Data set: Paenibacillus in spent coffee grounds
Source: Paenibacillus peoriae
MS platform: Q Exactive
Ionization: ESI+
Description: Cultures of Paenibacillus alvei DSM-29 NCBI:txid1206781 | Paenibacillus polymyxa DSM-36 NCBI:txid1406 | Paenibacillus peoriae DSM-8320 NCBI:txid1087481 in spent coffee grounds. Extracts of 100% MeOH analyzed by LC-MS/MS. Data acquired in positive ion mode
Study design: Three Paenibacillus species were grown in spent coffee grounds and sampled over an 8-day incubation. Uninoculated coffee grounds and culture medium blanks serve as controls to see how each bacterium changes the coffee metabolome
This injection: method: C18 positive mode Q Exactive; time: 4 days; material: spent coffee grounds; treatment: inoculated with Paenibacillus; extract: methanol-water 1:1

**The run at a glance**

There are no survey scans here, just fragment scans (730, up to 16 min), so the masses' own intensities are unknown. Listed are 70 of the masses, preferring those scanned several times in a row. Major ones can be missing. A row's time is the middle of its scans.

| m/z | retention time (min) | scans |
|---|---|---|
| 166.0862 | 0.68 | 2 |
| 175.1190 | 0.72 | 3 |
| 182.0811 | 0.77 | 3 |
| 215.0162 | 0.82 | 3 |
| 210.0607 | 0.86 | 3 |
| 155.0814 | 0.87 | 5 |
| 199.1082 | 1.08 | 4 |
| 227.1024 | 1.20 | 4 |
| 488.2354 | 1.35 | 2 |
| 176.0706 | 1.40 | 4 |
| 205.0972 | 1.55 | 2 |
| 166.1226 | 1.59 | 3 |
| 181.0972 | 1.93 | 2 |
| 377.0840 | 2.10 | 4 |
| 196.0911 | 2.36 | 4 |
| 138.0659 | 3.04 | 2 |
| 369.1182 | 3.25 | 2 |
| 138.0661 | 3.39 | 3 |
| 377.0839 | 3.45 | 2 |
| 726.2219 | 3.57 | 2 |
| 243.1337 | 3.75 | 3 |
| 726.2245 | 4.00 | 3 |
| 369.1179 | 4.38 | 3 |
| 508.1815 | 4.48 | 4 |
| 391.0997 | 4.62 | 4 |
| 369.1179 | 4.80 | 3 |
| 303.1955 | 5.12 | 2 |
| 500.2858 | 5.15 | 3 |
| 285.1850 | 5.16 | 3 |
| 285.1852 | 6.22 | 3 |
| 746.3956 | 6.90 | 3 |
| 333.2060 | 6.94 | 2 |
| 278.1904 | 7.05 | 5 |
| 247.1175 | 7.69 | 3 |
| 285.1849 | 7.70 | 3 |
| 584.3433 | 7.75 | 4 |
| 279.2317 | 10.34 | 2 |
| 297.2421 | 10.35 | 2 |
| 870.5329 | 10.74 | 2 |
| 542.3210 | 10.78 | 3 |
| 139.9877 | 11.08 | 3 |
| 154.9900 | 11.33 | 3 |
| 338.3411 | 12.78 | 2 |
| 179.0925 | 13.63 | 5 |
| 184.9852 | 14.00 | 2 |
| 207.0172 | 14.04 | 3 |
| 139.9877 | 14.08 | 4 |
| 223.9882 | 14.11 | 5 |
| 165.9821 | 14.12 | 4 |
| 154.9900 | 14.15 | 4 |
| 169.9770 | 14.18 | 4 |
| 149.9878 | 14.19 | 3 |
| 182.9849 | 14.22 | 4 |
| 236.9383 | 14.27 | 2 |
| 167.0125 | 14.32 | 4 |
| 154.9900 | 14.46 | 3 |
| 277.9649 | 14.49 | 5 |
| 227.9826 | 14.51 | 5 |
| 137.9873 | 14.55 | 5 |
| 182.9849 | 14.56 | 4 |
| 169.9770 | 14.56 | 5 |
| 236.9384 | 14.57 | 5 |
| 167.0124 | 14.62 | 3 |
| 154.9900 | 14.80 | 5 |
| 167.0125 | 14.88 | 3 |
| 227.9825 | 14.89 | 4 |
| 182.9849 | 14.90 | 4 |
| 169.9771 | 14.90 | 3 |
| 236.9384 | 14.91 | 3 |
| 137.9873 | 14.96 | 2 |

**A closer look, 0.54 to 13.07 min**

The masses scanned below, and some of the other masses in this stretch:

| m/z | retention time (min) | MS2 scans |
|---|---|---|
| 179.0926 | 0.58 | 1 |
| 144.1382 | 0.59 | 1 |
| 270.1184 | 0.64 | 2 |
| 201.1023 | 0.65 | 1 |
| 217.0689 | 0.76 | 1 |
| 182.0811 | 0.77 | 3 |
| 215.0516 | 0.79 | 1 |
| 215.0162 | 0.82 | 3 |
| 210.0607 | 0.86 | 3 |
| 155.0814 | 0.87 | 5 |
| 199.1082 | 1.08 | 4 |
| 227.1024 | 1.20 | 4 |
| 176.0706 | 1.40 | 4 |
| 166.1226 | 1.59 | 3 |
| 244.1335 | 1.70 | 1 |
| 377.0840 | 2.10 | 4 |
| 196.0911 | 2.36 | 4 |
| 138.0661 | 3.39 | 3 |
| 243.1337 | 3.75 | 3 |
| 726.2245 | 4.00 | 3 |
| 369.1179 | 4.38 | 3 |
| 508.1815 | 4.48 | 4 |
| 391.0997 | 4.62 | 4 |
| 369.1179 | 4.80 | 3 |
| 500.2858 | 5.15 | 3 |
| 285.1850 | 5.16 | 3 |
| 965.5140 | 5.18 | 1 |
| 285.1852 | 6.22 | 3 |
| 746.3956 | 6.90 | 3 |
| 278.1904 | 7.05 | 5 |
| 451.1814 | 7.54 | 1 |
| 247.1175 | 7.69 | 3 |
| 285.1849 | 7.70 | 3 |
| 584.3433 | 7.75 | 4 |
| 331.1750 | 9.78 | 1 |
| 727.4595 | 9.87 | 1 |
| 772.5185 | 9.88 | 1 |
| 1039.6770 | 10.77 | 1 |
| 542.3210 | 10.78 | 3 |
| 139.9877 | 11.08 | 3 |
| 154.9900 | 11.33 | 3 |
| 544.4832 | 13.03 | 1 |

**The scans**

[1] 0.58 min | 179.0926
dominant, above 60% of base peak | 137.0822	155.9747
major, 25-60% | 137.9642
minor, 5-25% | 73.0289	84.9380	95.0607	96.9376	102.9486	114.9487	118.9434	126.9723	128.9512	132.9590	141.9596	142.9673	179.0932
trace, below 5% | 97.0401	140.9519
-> Likely inorganic or metal-containing ion. Estimated probability 0.80.

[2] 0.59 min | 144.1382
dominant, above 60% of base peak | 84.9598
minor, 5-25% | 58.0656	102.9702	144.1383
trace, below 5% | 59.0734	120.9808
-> The ion is C8H18NO+. A better scan would help confirm this. Some main peaks are unassigned, so the spectrum may be mixed.

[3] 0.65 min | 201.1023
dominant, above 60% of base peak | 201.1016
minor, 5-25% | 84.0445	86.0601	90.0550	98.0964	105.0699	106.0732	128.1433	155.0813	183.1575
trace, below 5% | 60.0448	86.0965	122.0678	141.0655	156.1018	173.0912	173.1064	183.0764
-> Neutral losses: CO to 173.1064. Small ions: 105.0699 C8H9+. Formula: undetermined. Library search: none.

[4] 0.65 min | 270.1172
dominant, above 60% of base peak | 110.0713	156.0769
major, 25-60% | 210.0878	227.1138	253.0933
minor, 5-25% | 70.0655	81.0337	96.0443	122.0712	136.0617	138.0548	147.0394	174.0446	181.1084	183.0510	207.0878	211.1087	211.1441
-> Small ions: 156.0769 C6H10N3O2+, 138.0548 C7H8NO2+, 110.0713 C5H8N3+, 96.0443 C5H6NO+, 81.0337 C5H5O+, 70.0655 C4H8N+. Formula: undetermined. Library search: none.

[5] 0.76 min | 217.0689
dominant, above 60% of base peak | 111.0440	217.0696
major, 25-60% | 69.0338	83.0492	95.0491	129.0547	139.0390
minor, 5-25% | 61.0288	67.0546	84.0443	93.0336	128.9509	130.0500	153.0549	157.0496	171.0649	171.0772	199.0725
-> Small ions: 157.0496 C7H9O4+, 153.0549 C8H9O3+, 139.0390 C7H7O3+, 129.0547 C6H9O3+, 111.0440 C6H7O2+, 95.0491 C6H7O+, 93.0336 C6H5O+, 84.0443 C4H6NO+, 83.0492 C5H7O+, 67.0546 C5H7+, 61.0288 C2H5O2+. Formula: undetermined. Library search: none.

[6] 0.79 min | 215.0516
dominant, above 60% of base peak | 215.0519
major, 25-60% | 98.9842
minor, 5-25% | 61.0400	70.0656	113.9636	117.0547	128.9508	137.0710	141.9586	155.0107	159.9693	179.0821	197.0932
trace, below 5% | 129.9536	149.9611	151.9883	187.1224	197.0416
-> Neutral losses: H2O to 197.0416. Small ions: 117.0547 C5H9O3+. Formula: undetermined. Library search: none.

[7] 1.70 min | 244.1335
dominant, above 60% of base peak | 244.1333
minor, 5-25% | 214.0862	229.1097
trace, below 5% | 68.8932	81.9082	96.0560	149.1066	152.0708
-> Ion C15H18NO2+, likely [M+H]+ of C15H17NO2; structure open. Estimated probability 0.83.
Peak formulas, by exact mass:
- 152.0708 C8H10NO2+
- 214.0862 C13H12NO2+
- 229.1097 C14H15NO2+•
- 244.1333 C15H18NO2+ precursor

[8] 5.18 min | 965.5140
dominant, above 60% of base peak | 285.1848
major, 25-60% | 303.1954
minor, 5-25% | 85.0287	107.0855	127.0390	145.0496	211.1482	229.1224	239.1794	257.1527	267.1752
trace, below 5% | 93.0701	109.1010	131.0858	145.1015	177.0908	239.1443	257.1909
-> Small ions: 145.0496 C6H9O4+, 127.0390 C6H7O3+, 107.0855 C8H11+, 85.0287 C4H5O2+. Formula: undetermined. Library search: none.

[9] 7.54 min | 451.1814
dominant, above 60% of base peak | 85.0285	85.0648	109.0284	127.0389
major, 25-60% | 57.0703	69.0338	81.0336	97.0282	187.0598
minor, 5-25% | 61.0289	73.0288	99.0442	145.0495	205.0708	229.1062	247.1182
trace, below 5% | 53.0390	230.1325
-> Ranked ion formulas (unconfirmed): C19H31O12+, score 0.84. Assuming C19H31O12+: assigned ions: 247.1182 C11H19O6+, 229.1062 C11H17O5+, 205.0708 C8H13O6+, 187.0598 C8H11O5+, 145.0495 C6H9O4+, 127.0389 C6H7O3+, 109.0284 C6H5O2+, 99.0442 C5H7O2+, 97.0282 C5H5O2+, 85.0648 C5H9O+, 85.0285 C4H5O2+, 81.0336 C5H5O+, 73.0288 C3H5O2+, 69.0338 C4H5O+, 61.0289 C2H5O2+, 57.0703 C4H9+, 53.0390 C4H5+. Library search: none.

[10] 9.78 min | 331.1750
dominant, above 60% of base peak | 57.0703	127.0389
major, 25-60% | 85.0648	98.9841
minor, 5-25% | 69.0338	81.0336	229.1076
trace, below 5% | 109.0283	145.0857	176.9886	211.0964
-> Tentative composition C16H27O7+. Estimated probability 0.76.
Peak formulas, by exact mass:
- 57.0703 C4H9+
- 69.0338 C4H5O+
- 81.0336 C5H5O+
- 85.0648 C5H9O+
- 109.0283 C6H5O2+
- 127.0389 C6H7O3+
- 229.1076 C11H17O5+
Candidates for C16H28O8 [M+H-H2O]+, with the chance of each:
- CC(C)CC(=O)OCC1OC(O)C(O)C(OC(=O)CC(C)C)C1O (7%)
- CC(C)CC(=O)OCC1OC(OC(=O)CC(C)C)C(O)C(O)C1O (4%)
- something else (89%)

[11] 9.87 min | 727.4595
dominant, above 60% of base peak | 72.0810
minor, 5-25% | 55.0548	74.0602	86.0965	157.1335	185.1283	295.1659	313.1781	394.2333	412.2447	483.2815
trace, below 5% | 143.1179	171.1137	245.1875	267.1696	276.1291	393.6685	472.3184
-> Small ions: 157.1335 C8H17N2O+, 86.0965 C5H12N+, 74.0602 C3H8NO+, 72.0810 C4H10N+. Formula: undetermined. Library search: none.

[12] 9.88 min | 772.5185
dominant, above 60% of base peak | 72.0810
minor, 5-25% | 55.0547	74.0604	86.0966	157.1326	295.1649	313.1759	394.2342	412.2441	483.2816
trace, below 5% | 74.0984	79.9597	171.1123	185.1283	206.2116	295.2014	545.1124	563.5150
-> Small ions: 86.0966 C5H12N+, 74.0604 C3H8NO+, 72.0810 C4H10N+, 55.0547 C4H7+. Formula: undetermined. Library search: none.

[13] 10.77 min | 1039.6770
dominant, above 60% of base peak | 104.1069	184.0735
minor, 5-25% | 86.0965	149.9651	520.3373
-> Tentative composition C52H101N2O14P2+. Estimated probability 0.84.
Peak formulas, by exact mass:
- 86.0965 C5H12N+
- 104.1069 C5H14NO+
- 184.0735 C5H15NO4P+

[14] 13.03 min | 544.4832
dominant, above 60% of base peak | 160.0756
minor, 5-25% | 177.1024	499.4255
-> [M+NH4]+ of C34H58N2O2; probably N-lignoceroyl-5-hydroxytryptamide, CCCCCCCCCCCCCCCCCCCCCCCC(=O)NCCc1c[nH]c2ccc(O)cc12 or a near isomer. Estimated probability 0.84. Likely class: Indoles and derivatives.
Peak formulas, by exact mass:
- 160.0756 C10H10NO+
- 177.1024 C10H13N2O+
- 499.4255 C32H55N2O2+

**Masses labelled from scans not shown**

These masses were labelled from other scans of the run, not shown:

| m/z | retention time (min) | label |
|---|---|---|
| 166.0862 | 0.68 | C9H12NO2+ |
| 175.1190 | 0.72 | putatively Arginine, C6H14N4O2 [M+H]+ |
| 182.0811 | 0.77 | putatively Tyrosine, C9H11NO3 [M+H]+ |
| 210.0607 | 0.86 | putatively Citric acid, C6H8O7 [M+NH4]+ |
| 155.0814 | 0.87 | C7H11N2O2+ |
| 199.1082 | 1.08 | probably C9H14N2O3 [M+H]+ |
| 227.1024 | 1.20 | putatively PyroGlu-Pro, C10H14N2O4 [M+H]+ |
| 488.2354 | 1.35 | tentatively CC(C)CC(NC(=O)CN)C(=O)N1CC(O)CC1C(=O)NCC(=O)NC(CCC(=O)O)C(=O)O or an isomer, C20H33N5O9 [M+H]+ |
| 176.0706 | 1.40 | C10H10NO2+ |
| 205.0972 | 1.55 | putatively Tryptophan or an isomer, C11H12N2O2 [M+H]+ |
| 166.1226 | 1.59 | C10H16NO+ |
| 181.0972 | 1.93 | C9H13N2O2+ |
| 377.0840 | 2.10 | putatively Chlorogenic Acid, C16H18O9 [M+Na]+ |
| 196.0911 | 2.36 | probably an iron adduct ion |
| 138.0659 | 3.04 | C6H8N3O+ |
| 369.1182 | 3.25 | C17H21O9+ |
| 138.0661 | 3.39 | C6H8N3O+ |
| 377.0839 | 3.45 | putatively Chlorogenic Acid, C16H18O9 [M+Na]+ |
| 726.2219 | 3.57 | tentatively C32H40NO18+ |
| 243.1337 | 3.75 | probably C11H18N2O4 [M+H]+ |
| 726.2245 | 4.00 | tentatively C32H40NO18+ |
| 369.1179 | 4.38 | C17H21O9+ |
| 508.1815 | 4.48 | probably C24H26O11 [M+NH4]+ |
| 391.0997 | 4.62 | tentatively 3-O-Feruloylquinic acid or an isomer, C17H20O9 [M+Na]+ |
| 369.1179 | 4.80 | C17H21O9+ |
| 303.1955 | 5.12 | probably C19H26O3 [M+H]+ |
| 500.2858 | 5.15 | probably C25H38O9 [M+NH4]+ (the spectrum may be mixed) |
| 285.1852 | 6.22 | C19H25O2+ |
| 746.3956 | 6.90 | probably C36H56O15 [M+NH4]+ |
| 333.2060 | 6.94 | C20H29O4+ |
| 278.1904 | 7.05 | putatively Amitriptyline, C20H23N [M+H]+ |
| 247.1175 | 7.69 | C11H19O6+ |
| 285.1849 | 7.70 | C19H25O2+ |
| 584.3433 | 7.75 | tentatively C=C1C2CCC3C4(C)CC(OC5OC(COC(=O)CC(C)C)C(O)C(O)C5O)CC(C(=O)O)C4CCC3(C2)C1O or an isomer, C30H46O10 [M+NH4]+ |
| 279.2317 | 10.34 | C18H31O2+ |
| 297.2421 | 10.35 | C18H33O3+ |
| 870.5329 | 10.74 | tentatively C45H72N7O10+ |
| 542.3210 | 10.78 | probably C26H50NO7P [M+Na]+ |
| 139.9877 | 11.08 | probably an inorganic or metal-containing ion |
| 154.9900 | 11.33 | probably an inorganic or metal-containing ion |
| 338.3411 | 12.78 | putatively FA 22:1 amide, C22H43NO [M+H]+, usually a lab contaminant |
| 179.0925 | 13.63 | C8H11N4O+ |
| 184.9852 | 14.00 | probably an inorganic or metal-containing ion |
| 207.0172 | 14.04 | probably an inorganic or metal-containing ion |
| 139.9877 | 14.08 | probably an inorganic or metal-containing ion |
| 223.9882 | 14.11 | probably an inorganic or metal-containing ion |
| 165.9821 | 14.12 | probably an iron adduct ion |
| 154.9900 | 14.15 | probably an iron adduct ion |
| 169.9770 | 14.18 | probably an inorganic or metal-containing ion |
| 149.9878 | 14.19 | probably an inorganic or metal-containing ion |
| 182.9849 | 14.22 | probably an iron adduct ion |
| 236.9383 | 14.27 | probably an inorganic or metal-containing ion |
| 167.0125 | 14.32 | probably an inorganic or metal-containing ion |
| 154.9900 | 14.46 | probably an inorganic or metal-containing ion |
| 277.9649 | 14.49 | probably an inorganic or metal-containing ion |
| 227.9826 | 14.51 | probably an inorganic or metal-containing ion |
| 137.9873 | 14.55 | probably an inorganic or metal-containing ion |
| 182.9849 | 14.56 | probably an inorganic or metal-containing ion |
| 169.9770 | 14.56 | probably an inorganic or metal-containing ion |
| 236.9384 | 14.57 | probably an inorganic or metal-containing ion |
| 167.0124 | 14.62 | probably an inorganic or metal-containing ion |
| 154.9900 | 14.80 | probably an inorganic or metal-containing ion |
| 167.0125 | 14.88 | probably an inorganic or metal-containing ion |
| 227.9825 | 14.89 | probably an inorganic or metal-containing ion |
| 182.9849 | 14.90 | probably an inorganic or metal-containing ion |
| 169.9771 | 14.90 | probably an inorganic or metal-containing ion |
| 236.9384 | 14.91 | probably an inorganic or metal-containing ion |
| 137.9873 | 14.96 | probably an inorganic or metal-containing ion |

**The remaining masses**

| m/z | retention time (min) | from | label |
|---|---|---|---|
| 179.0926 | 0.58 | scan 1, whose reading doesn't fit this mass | unknown |
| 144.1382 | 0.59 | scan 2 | probably C8H18NO+ (the spectrum may be mixed) |
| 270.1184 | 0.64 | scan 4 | unknown |
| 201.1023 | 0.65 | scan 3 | unknown |
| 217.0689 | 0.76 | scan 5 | unknown |
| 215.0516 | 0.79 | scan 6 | unknown |
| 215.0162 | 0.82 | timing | probably [M+Na]+ of the molecule that gives 210.0607 (putatively Citric acid) |
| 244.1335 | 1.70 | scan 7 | probably C15H17NO2 [M+H]+ |
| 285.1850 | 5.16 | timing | probably [M+H-H2O]+ of the molecule that gives 303.1955 (C19H26O3) |
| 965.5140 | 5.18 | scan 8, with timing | probably [2M+H]+ of the molecule that gives 500.2858 (C25H38O9) |
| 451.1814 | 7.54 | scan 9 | unknown |
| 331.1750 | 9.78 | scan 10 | tentatively C16H27O7+ |
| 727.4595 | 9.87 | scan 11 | unknown |
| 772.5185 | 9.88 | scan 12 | unknown |
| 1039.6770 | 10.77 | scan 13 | tentatively C52H101N2O14P2+ |
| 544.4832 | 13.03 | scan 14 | likely N-lignoceroyl-5-hydroxytryptamide or an isomer, C34H58N2O2 [M+NH4]+ |

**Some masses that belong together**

- At 0.86 min, 2 masses probably come from one molecule, putatively Citric acid (C6H8O7): 210.0607 [M+NH4]+ and 215.0162 [M+Na]+.
- At 5.12 min, 2 masses probably come from one molecule, C19H26O3: 303.1955 [M+H]+ and 285.1850 [M+H-H2O]+.
- At 5.15 min, 2 masses probably come from one molecule, C25H38O9: 500.2858 [M+NH4]+ and 965.5140 [2M+H]+.